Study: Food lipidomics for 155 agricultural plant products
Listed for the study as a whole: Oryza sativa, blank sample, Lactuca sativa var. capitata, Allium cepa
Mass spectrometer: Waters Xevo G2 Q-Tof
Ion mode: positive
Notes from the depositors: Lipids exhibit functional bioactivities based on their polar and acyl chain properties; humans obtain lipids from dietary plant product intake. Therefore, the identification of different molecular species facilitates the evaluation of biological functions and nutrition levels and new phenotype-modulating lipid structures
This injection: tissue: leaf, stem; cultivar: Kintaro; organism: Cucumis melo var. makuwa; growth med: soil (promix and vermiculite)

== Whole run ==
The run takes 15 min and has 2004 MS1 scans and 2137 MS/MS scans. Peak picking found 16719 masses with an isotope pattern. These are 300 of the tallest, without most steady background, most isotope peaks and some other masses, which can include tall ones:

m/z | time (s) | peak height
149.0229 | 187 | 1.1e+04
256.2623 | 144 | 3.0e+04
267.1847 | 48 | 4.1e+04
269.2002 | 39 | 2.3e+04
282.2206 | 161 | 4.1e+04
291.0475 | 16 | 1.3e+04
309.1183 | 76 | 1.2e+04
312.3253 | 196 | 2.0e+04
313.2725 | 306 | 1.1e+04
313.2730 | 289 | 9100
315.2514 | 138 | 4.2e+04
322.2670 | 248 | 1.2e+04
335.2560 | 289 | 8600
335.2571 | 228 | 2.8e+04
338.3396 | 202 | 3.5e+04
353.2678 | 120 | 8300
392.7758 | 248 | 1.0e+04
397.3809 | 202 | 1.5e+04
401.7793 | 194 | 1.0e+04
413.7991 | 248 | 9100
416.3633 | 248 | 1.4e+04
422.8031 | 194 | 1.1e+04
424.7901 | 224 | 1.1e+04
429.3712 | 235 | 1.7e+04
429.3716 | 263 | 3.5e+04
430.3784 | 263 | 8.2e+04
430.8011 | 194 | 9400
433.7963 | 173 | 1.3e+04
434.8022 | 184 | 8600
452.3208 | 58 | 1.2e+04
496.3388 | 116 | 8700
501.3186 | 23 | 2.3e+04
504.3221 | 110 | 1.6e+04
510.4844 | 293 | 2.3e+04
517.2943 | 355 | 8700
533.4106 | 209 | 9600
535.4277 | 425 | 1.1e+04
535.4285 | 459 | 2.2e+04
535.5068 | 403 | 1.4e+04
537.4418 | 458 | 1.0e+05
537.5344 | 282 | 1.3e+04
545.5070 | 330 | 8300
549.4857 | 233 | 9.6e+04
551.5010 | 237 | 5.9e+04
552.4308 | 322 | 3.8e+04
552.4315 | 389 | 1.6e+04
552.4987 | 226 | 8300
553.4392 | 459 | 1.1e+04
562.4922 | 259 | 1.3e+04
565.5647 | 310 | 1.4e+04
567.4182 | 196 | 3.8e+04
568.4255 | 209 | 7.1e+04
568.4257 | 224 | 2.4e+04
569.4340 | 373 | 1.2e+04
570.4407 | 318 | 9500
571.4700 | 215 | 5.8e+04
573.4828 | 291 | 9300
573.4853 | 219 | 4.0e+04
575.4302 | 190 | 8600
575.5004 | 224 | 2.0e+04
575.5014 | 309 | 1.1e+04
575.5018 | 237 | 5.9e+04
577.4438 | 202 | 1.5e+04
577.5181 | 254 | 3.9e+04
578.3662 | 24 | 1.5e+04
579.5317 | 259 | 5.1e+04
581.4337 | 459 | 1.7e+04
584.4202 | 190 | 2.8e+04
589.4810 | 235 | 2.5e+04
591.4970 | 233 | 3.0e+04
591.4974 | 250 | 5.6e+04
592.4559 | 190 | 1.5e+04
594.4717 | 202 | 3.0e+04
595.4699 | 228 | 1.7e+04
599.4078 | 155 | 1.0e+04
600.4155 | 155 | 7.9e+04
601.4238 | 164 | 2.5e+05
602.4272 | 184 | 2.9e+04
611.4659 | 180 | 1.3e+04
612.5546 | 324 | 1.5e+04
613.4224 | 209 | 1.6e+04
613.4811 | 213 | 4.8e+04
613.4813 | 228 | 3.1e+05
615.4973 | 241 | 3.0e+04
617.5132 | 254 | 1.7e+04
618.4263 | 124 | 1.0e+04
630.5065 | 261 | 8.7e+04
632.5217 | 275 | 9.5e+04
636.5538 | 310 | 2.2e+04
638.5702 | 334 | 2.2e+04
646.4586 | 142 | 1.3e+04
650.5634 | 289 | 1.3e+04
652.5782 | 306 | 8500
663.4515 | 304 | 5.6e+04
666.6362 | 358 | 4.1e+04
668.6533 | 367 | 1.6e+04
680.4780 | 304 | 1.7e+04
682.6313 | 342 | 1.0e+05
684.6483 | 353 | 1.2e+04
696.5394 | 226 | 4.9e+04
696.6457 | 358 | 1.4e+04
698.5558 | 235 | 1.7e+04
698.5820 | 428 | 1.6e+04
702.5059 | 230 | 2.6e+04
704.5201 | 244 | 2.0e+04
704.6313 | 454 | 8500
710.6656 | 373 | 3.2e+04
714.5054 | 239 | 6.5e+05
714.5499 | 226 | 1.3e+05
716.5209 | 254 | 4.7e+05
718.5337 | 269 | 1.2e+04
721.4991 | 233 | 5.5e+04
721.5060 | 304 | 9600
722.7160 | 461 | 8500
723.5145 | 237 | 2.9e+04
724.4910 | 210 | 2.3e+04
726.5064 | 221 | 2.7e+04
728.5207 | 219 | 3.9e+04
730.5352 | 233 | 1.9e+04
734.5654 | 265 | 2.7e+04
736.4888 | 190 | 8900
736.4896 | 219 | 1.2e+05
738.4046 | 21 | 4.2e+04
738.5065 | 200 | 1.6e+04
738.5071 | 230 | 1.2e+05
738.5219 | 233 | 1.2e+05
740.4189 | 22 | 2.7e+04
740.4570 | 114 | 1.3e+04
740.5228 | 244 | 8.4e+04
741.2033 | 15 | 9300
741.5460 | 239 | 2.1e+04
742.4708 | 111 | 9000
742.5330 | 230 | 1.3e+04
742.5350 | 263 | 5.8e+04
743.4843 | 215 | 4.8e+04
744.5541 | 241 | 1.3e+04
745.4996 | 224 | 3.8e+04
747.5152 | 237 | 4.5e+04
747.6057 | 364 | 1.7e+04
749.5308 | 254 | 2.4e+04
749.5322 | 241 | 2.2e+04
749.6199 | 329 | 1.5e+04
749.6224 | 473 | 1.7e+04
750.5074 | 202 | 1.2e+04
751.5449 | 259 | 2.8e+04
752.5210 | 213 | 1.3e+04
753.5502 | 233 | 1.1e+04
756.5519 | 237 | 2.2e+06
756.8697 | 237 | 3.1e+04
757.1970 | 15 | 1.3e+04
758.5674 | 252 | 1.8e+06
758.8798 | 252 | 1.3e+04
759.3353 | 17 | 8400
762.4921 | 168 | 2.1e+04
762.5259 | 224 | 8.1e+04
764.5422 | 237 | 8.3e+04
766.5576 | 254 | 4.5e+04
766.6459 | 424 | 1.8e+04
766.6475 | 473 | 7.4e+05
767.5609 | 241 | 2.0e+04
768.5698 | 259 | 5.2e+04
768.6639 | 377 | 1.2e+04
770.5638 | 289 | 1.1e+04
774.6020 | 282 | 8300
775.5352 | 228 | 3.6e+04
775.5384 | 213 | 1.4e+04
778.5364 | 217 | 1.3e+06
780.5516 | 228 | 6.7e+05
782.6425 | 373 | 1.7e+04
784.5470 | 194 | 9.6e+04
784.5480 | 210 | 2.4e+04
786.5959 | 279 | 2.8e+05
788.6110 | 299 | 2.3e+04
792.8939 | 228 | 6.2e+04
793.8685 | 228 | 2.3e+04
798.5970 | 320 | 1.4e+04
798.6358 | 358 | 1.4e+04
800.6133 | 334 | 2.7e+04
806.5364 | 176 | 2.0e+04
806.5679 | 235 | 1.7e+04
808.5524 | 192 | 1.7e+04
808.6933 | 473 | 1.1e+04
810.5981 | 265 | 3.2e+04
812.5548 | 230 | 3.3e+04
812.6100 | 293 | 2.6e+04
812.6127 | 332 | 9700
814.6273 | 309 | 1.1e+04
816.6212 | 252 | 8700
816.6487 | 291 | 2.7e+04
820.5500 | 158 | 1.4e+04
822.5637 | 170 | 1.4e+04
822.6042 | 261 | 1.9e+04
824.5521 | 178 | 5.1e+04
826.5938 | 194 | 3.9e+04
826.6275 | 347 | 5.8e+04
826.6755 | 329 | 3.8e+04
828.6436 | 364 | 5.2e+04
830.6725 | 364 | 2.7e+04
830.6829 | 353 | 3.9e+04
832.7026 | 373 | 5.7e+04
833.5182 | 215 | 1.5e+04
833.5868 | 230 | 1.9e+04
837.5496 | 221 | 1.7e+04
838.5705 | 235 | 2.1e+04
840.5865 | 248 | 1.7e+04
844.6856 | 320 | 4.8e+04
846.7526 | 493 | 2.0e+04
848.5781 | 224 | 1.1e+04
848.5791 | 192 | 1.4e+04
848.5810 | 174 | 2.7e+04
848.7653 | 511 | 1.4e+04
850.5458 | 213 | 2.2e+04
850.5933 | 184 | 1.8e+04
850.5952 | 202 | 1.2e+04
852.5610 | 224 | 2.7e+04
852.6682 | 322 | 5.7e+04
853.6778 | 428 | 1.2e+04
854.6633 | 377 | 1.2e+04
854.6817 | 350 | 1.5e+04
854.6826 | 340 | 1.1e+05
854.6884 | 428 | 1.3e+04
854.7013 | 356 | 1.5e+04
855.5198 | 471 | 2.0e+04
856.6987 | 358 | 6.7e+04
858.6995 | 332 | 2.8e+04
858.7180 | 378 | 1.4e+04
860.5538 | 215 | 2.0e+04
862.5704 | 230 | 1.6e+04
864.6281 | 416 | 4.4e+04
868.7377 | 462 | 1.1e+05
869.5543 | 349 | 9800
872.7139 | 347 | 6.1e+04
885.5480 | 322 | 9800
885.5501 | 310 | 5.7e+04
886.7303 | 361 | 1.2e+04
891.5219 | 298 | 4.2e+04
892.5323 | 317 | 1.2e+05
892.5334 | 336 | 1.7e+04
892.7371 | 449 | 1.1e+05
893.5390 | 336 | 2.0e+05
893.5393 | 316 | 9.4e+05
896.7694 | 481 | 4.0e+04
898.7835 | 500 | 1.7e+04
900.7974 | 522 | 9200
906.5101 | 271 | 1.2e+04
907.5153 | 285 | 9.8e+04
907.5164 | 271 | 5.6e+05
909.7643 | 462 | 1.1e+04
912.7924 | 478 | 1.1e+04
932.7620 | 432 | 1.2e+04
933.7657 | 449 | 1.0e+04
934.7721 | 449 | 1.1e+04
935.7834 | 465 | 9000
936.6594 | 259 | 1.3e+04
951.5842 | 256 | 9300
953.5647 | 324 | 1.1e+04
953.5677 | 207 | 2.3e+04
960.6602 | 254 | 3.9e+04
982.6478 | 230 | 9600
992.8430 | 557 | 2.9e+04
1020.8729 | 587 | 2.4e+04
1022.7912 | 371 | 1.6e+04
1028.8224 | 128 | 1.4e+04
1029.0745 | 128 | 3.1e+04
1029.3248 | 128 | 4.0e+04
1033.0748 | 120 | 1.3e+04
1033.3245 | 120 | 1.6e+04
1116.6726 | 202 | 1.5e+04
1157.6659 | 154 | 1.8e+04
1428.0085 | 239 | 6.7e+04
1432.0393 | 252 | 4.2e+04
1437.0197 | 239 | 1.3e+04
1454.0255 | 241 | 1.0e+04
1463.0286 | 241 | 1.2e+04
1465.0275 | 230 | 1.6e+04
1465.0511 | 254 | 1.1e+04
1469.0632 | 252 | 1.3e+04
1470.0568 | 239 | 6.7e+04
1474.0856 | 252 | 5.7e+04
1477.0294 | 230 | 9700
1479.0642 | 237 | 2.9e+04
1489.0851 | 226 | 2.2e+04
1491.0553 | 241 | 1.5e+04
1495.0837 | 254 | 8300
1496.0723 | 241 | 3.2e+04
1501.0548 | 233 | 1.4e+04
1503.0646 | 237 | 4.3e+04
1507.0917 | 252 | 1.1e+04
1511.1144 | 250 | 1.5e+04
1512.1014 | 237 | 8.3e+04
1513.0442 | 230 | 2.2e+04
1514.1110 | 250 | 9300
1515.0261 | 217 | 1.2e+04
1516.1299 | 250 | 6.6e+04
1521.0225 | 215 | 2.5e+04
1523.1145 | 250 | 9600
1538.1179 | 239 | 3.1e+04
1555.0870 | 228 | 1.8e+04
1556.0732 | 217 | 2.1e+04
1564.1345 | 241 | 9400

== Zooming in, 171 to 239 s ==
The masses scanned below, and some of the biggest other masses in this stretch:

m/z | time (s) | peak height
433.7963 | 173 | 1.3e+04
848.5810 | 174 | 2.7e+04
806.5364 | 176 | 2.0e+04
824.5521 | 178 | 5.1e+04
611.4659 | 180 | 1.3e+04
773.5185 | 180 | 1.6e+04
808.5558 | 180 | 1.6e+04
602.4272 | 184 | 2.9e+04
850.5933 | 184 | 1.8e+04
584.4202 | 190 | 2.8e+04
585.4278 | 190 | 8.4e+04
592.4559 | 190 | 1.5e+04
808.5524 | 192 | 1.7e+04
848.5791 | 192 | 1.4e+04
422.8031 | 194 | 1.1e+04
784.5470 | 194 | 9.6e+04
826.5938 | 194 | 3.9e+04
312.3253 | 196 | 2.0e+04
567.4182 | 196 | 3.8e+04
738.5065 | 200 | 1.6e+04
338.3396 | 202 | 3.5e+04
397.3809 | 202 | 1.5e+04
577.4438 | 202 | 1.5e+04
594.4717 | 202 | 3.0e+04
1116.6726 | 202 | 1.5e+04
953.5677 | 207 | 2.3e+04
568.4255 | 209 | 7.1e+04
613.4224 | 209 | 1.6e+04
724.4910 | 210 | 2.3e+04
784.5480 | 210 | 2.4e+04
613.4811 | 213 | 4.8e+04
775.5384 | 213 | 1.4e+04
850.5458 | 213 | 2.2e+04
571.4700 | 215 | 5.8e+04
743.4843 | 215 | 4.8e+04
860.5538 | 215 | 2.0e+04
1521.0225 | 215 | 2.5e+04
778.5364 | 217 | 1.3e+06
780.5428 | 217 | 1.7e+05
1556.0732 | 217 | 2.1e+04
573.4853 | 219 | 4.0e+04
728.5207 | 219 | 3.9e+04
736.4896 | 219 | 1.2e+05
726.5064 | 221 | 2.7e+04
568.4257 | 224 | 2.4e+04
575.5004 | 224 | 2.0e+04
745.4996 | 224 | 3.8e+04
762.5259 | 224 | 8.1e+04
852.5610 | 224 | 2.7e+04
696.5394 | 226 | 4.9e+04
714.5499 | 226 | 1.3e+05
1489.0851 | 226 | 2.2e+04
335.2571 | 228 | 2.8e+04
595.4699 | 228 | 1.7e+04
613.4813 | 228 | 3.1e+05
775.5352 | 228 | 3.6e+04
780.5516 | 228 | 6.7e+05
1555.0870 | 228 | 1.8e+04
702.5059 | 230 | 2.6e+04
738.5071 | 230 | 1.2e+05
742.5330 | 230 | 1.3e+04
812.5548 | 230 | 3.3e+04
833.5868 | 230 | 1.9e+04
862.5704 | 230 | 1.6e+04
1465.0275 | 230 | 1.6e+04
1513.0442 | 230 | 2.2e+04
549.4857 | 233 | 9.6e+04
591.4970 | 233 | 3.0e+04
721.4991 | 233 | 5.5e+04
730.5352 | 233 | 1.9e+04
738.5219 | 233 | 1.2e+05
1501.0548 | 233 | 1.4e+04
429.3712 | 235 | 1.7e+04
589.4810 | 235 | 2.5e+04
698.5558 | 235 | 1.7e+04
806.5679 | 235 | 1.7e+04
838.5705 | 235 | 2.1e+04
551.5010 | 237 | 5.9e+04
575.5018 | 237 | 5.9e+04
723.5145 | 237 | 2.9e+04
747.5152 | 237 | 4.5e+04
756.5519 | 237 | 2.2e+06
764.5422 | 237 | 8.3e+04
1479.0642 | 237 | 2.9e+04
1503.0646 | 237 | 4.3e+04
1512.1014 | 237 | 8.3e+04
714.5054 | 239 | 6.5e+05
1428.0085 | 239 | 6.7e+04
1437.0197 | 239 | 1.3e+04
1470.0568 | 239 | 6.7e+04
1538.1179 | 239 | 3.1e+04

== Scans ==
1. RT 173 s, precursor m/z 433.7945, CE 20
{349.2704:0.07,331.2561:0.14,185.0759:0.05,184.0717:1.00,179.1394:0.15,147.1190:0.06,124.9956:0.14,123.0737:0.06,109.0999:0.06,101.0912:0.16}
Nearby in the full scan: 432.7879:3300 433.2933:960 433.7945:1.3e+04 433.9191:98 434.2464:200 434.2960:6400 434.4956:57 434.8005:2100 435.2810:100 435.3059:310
Reads as multiply charged ion. Another ion of the same compound would help confirm this. Estimated probability 0.90.

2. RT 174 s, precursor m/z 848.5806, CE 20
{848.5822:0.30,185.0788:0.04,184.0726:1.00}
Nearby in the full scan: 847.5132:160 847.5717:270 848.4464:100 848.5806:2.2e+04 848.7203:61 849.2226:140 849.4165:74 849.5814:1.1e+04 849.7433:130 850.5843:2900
Likely the lipid PC 40:7;O (C48H82NO9P, [M+H]+). Estimated probability 0.90.

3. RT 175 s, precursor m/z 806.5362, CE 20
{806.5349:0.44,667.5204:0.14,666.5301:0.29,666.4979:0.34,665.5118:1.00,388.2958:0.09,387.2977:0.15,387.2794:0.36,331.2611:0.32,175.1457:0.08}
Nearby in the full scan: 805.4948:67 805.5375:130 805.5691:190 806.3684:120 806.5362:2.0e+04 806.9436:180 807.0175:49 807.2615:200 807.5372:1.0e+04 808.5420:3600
Ion formula probably C45H77NO9P+. Estimated probability 0.75.

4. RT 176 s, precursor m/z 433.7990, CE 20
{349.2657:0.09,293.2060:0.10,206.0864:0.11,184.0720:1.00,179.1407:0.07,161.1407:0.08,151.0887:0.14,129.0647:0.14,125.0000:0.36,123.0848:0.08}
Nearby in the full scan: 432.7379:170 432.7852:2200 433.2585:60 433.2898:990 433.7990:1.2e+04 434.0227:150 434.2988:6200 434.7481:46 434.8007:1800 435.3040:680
Reads as multiply charged ion. Another ion of the same compound would help confirm this. Estimated probability 0.90.

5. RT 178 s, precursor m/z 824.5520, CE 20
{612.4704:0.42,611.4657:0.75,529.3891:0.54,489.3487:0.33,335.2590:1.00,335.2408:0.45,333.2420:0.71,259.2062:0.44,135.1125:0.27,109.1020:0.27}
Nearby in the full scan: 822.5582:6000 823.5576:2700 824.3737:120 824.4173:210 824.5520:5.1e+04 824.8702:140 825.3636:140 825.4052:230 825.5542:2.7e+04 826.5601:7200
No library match. No confident formula. Small ions: 109.1020 C8H13+.

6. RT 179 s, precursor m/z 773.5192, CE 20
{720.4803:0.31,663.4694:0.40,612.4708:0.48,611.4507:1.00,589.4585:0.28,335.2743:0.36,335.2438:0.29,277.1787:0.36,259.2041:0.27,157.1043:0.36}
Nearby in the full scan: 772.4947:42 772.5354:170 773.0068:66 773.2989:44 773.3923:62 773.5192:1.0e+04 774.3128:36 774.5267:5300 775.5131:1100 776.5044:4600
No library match. No confident formula.

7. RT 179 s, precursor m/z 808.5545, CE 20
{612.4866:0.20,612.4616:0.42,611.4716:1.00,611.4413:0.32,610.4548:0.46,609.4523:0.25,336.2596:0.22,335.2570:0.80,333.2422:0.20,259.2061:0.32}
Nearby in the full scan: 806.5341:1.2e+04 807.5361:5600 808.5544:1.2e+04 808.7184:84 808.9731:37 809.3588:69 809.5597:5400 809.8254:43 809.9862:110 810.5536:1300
Likely the lipid PE 40:6;O (C45H78NO9P, [M+H]+). A better scan would help confirm this. Estimated probability 0.77.

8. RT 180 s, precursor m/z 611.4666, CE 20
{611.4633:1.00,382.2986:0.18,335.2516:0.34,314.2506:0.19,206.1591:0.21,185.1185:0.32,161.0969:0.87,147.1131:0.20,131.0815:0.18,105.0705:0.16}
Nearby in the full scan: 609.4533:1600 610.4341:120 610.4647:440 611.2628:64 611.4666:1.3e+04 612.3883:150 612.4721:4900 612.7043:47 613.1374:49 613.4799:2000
Ion formula probably C39H63O5+. A better scan would help confirm this.

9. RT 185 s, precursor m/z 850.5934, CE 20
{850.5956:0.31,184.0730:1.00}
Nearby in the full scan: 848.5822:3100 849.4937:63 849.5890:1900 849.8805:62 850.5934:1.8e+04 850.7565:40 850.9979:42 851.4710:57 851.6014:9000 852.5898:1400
Ion C48H85NO9P+, likely [M+H]+ of C48H84NO9P; structure open. Estimated probability 0.84. Class: Glycerophospholipids.

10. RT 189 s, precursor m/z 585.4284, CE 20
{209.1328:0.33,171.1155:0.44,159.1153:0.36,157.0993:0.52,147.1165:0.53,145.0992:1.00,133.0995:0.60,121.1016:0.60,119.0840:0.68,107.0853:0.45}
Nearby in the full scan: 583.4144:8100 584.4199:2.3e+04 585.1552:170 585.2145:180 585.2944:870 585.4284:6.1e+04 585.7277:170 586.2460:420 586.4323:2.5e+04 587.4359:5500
Assigned product ions: 147.1165 C11H15+, 133.0995 C10H13+, 119.0840 C9H11+. Ion formula C40H57O3+; adduct and structure open. Estimated probability 1.00.

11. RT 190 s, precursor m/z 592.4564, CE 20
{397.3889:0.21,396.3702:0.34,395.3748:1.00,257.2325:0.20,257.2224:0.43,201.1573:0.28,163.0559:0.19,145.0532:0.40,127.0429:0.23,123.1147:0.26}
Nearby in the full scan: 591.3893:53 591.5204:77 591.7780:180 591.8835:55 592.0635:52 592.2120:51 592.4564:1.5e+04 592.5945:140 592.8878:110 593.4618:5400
Ion formula probably C35H62NO6+. Estimated probability 0.59.

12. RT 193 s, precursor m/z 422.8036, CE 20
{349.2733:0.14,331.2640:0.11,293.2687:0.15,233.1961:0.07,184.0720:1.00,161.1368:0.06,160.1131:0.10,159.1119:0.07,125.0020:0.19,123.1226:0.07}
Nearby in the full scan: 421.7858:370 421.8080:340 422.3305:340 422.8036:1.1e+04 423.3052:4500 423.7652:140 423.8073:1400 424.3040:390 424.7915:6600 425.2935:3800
Reads as multiply charged ion. Another ion of the same compound would help confirm this. Estimated probability 0.90.

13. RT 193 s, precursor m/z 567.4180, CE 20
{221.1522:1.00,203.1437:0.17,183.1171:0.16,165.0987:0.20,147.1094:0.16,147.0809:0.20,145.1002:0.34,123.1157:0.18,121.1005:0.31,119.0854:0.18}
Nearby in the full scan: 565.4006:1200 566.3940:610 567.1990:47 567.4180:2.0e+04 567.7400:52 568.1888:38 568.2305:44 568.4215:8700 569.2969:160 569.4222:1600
Ion formula probably C40H55O2+. A better scan would help confirm this. Estimated probability 0.80.

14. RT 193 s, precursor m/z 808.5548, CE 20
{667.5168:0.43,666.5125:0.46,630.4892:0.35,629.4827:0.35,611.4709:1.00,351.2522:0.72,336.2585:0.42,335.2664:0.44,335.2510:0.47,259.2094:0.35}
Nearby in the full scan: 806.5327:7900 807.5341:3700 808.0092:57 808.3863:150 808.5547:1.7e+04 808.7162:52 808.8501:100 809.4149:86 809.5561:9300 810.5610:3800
Ion formula probably C45H79NO9P+. A better scan would help confirm this. Estimated probability 0.70.

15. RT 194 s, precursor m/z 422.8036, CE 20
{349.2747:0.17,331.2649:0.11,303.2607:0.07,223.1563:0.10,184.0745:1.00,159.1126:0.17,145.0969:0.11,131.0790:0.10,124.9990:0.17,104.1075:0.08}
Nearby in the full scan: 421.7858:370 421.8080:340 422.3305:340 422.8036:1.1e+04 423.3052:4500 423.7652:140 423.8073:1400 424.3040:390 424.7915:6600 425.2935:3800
Reads as multiply charged ion. Another ion of the same compound would help confirm this. Estimated probability 0.90.

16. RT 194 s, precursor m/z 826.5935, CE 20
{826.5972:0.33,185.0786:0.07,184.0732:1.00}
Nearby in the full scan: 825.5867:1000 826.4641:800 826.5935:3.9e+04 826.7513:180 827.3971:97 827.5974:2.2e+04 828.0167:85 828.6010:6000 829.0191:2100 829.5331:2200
Ion formula probably C46H85NO9P+. Estimated probability 0.62.

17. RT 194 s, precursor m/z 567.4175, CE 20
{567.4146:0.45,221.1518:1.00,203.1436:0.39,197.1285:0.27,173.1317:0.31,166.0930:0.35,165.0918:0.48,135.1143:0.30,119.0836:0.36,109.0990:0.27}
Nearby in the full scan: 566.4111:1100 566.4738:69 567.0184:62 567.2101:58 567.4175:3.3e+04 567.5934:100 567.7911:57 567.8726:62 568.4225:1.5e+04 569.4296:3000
Fragments: 221.1518 C14H21O2+, 165.0918 C10H13O2+. Ion formula probably C40H55O2+. Much of the strong signal is not assigned to this ion.

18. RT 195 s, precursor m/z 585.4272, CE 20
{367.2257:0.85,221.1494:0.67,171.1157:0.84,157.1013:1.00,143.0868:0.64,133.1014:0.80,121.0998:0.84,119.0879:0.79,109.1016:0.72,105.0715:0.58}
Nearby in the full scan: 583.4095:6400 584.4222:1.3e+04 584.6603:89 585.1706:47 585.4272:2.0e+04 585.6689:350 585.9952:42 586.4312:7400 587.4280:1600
Ion formula C40H57O3+; adduct and structure open. A better scan would help confirm this. Much of the strong signal is not assigned to this ion.

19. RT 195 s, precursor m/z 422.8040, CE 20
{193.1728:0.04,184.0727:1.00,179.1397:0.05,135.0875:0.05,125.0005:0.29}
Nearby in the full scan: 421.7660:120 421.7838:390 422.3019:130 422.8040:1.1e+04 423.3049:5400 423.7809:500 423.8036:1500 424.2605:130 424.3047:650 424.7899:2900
Reads as multiply charged ion. Another ion of the same compound would help confirm this. Estimated probability 0.90.

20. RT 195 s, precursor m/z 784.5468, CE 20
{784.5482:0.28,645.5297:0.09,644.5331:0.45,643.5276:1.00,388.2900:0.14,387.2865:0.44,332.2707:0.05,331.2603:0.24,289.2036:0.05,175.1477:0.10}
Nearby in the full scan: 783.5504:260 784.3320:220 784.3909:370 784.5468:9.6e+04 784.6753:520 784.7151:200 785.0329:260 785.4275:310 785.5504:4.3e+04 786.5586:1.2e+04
Assigned ions: 387.2865 C25H39O3+, 331.2603 C22H35O2+, 175.1477 C13H19+. Ion C43H79NO9P+, likely [M+H]+ of C43H78NO9P; structure open. Estimated probability 0.81.

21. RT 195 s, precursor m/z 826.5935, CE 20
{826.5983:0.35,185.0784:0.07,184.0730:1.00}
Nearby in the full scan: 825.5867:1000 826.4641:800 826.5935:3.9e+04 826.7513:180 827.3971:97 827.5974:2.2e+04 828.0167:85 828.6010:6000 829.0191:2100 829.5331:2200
Ion C46H85NO9P+, likely [M+H]+ of C46H84NO9P; structure open. Estimated probability 0.72.

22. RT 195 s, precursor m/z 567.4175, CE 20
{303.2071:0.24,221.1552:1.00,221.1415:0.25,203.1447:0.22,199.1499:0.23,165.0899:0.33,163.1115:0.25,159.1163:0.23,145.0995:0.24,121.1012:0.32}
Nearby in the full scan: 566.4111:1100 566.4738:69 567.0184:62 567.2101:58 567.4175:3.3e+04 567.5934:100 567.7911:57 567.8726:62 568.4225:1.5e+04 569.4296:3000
Ion formula probably C40H55O2+. A better scan would help confirm this. Estimated probability 0.81.

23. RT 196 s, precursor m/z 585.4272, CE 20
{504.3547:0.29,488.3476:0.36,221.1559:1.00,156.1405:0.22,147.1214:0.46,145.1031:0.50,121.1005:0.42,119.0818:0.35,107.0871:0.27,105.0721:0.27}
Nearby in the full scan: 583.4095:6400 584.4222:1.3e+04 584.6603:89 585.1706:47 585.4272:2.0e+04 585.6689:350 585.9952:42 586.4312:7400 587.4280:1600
Assigned ions: 221.1559 C14H21O2+, 107.0871 C8H11+. Ion formula probably C40H57O3+. Much of the strong signal is not assigned to this ion.

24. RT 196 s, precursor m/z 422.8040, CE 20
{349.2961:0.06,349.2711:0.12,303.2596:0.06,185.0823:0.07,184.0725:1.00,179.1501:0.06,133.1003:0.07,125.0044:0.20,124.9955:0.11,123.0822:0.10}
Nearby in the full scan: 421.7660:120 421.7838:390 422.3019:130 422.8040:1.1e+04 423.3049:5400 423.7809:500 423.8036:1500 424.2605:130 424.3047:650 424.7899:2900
Reads as multiply charged ion. Another ion of the same compound would help confirm this. Estimated probability 0.90.

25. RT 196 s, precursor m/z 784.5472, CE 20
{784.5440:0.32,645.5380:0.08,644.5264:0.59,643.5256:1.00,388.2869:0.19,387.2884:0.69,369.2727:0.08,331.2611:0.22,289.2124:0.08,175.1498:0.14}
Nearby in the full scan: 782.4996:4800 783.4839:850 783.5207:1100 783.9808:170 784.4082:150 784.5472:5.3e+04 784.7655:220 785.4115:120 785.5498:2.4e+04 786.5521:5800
Assigned ions: 644.5264 C40H70NO5+, 387.2884 C25H39O3+, 331.2611 C22H35O2+. Ion C43H79NO9P+, likely [M+H]+ of C43H78NO9P; structure open. Estimated probability 0.81.

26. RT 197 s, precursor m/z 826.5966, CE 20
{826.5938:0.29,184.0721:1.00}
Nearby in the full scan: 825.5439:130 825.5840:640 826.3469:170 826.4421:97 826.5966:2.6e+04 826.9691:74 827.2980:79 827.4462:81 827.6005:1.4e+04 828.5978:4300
Ion C46H85NO9P+, likely [M+H]+ of C46H84NO9P; structure open. Estimated probability 0.77.

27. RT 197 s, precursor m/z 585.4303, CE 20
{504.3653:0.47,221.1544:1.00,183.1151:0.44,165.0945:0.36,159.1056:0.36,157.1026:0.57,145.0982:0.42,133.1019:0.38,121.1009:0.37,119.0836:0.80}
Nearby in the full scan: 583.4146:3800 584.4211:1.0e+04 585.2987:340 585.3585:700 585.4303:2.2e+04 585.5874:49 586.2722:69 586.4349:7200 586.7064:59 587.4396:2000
Assigned product ions: 221.1544 C14H21O2+, 183.1151 C14H15+, 157.1026 C12H13+, 133.1019 C10H13+. Ion formula probably C40H57O3+. Much of the strong signal is not assigned to this ion.

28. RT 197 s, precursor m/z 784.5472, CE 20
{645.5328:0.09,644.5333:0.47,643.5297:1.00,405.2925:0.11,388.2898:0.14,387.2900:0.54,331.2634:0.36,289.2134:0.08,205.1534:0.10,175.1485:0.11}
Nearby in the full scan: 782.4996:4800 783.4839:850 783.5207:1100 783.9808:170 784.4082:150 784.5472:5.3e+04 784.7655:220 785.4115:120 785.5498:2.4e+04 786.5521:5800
Peaks explained: 643.5297 C41H71O5+, 387.2900 C25H39O3+. Ion C43H79NO9P+, likely [M+H]+ of C43H78NO9P; structure open. Estimated probability 0.80.

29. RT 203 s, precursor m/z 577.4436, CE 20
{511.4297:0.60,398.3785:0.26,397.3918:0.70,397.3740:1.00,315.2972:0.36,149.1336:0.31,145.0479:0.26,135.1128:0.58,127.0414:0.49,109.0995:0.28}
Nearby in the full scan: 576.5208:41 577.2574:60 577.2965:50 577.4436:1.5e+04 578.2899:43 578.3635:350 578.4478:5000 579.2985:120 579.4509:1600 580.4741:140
Ion formula C35H61O6+; adduct and structure open. A better scan would help confirm this. Much of the strong signal is not assigned to this ion.

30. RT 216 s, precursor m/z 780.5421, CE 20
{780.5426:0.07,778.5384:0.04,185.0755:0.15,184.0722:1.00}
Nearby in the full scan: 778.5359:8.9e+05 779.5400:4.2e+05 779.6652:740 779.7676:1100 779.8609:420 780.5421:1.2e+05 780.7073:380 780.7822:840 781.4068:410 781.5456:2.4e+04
Likely the lipid PC 36:6 (C44H76NO8P, [M+H]+). What was isolated is the M+2 isotope of that ion. Estimated probability 0.78.

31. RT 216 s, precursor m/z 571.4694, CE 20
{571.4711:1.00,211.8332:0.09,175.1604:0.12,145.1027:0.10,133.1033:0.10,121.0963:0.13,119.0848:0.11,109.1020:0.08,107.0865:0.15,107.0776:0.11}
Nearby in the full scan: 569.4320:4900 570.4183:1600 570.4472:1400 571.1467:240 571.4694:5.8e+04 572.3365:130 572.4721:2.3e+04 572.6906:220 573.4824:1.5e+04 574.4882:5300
Ion formula probably C37H63O4+. A better scan would help confirm this. Estimated probability 0.80.

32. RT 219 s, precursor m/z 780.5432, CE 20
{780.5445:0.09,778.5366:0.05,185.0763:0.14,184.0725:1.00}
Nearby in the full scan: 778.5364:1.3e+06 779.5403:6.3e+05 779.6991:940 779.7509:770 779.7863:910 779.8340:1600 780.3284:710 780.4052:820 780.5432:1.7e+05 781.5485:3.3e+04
Ion C44H79NO8P+, likely [M+H]+ of C44H78NO8P; structure open. A better scan would help confirm this. Estimated probability 0.73.

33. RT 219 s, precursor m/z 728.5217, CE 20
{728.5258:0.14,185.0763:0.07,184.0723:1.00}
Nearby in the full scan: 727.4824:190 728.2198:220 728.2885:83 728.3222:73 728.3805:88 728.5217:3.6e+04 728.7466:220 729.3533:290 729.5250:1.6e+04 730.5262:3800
Ion C40H75NO8P+, likely [M+H]+ of C40H74NO8P; structure open. A better scan would help confirm this. Estimated probability 0.76.

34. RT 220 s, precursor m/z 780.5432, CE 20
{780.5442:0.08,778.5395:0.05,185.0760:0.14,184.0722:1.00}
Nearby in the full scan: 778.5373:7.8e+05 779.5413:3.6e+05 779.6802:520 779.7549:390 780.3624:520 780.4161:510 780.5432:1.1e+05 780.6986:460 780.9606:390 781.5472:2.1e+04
Ion C44H79NO8P+, likely [M+H]+ of C44H78NO8P; structure open. A better scan would help confirm this. Estimated probability 0.73.

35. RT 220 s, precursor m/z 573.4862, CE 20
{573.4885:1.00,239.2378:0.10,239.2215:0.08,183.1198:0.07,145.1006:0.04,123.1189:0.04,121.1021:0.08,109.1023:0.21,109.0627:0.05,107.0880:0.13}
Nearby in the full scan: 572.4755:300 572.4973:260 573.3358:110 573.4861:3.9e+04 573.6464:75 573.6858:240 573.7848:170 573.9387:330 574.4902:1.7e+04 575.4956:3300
Ion formula probably C37H65O4+. A better scan would help confirm this.

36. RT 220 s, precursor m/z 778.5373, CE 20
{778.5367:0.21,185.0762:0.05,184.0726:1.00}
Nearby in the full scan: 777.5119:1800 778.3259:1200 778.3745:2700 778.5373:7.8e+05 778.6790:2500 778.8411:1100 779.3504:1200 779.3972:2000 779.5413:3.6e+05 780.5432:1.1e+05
Ion C44H77NO8P+, likely [M+H]+ of C44H76NO8P; structure open. Estimated probability 0.82.

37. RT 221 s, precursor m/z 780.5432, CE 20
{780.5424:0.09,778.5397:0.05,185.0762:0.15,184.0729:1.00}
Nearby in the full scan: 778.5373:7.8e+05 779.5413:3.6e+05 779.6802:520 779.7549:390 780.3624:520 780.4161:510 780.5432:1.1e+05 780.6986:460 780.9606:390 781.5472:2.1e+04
Ion C44H79NO8P+, likely [M+H]+ of C44H78NO8P; structure open. Estimated probability 0.73. Class: Glycerophospholipids. A better scan would help confirm this.

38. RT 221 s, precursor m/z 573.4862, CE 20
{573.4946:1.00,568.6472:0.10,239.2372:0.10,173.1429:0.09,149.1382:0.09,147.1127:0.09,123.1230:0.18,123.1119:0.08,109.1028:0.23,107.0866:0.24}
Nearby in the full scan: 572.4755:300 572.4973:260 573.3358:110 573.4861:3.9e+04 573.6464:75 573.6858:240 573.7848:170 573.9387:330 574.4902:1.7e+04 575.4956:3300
Ion formula probably C37H65O4+. A better scan would help confirm this.

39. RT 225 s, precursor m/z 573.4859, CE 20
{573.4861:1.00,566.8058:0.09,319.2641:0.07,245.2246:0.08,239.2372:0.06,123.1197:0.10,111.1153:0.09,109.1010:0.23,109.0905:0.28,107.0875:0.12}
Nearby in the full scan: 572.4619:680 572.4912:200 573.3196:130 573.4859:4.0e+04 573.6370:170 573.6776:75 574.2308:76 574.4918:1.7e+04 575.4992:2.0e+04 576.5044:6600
Ion formula probably C37H65O4+. A better scan would help confirm this.

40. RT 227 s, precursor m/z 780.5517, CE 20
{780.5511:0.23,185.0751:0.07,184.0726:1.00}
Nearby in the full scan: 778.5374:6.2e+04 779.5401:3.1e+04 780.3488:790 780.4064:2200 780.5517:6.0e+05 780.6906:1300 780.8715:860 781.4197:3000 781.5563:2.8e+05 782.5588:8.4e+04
Ion C44H79NO8P+, likely [M+H]+ of C44H78NO8P; structure open. Estimated probability 0.81. Class: Glycerophospholipids.

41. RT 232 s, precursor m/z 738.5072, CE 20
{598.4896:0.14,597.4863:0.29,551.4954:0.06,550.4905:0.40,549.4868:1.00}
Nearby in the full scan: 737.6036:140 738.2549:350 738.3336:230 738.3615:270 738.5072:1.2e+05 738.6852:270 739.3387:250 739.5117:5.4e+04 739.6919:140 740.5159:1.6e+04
Ion formula probably C41H73NO8P+. Estimated probability 0.85. Class: Glycerophospholipids. A better scan would help confirm this.

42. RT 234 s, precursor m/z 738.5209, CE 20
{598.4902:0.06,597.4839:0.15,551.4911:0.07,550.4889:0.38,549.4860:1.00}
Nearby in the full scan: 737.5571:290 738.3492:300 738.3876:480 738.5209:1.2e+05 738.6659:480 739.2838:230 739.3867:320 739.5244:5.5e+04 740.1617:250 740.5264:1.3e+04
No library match. Tentative formulas, best first: C38H77NO10P+, score 0.10.

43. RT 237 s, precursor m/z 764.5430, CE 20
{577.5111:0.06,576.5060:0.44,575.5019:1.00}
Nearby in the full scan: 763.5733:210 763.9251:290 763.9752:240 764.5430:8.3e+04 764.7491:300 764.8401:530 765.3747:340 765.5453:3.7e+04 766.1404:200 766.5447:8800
Ion formula probably C40H79NO10P+. Estimated probability 0.86.

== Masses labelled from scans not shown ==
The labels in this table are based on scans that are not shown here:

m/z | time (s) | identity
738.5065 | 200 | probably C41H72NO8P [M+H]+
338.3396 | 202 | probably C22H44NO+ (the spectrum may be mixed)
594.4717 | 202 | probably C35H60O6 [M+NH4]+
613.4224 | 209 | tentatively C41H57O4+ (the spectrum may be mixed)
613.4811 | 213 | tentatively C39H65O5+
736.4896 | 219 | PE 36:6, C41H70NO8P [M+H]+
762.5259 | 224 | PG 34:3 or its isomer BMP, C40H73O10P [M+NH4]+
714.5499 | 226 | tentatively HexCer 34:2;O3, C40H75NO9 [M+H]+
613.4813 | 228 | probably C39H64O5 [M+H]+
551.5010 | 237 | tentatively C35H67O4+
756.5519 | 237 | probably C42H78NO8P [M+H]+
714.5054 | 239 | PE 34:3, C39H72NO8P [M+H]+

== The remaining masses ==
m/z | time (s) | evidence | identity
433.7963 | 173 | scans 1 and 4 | probably a multiply charged ion
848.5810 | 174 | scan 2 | likely PC 40:7;O, C48H82NO9P [M+H]+
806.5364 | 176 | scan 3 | tentatively C45H77NO9P+
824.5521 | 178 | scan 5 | no label
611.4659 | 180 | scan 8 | tentatively C39H63O5+
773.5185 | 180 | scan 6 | no label
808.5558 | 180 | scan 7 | likely PE 40:6;O, C45H78NO9P [M+H]+
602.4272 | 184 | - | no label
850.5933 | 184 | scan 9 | probably C48H84NO9P [M+H]+
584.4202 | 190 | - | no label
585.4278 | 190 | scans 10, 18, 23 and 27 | C40H57O3+
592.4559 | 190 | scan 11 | tentatively C35H62NO6+
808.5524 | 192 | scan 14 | tentatively C45H79NO9P+
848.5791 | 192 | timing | probably [M+Na]+ of the molecule that gives 826.5938 (C46H84NO9P)
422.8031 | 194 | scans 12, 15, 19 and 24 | probably a multiply charged ion
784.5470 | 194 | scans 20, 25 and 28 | probably C43H78NO9P [M+H]+
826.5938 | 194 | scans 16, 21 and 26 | probably C46H84NO9P [M+H]+
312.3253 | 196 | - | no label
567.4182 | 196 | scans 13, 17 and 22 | tentatively C40H55O2+
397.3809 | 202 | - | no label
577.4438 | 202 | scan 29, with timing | probably [M+H]+ of the molecule that gives 594.4717 (C35H60O6)
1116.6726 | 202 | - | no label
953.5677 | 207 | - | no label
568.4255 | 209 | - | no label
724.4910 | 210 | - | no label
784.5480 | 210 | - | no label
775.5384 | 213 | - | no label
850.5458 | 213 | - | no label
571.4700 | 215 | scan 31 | tentatively C37H63O4+
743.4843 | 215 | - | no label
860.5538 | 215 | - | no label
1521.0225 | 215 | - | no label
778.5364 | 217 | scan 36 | probably C44H76NO8P [M+H]+
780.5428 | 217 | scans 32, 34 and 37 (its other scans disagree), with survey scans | probably an isotope peak of 778.5364, and not the ion that its scan alone suggests
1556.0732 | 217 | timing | probably [2M+H]+ of the molecule that gives 778.5364 (C44H76NO8P)
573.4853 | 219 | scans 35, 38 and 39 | tentatively C37H65O4+
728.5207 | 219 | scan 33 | probably C40H74NO8P [M+H]+
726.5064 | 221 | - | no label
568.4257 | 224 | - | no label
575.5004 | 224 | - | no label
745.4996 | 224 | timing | probably [M+H]+ of the molecule that gives 762.5259 (PG 34:3 or its isomer BMP)
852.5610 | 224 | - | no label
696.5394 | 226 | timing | probably [M+H-H2O]+ of the molecule that gives 714.5499 (tentatively HexCer 34:2;O3)
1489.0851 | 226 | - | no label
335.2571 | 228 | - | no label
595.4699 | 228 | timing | probably [M+H-H2O]+ of the molecule that gives 613.4813 (C39H64O5)
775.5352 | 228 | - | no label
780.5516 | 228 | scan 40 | probably C44H78NO8P [M+H]+
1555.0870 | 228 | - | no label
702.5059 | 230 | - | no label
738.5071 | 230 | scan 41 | tentatively C41H73NO8P+
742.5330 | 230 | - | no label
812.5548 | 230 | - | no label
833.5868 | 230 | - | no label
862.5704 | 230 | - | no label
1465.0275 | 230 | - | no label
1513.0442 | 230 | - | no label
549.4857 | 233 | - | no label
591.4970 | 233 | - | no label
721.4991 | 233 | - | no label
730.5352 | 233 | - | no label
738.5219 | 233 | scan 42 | no label
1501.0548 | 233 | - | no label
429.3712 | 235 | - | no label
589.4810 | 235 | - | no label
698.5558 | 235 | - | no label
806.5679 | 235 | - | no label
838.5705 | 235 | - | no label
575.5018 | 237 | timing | probably an in-source fragment of the molecule that gives 764.5422 (tentatively C40H79NO10P+)
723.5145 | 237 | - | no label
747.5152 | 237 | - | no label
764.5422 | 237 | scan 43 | tentatively C40H79NO10P+
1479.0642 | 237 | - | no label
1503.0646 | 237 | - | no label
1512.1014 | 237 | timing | probably [2M+H]+ of the molecule that gives 756.5519 (C42H78NO8P)
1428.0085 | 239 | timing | probably [2M+H]+ of the molecule that gives 714.5054 (PE 34:3)
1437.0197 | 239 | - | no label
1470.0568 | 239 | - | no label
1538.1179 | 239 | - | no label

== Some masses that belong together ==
- At 194 s, 2 masses probably come from one molecule, C46H84NO9P: 826.5938 [M+H]+ and 848.5791 [M+Na]+.
- At 202 s, 2 masses probably come from one molecule, C35H60O6: 594.4717 [M+NH4]+ and 577.4438 [M+H]+.
- At 217 s, 2 masses probably come from one molecule, C44H76NO8P: 778.5364 [M+H]+ and 1556.0732 [2M+H]+.
- At 224 s, 2 masses probably come from one molecule, PG 34:3 or its isomer BMP (C40H73O10P): 762.5259 [M+NH4]+ and 745.4996 [M+H]+.
- At 226 s, 2 masses probably come from one molecule, tentatively HexCer 34:2;O3 (C40H75NO9): 714.5499 [M+H]+ and 696.5394 [M+H-H2O]+.
- At 228 s, 2 masses probably come from one molecule, C39H64O5: 613.4813 [M+H]+ and 595.4699 [M+H-H2O]+.
- At 237 s, 2 masses probably come from one molecule, C42H78NO8P: 756.5519 [M+H]+ and 1512.1014 [2M+H]+.
- At 239 s, 2 masses probably come from one molecule, PE 34:3 (C39H72NO8P): 714.5054 [M+H]+ and 1428.0085 [2M+H]+.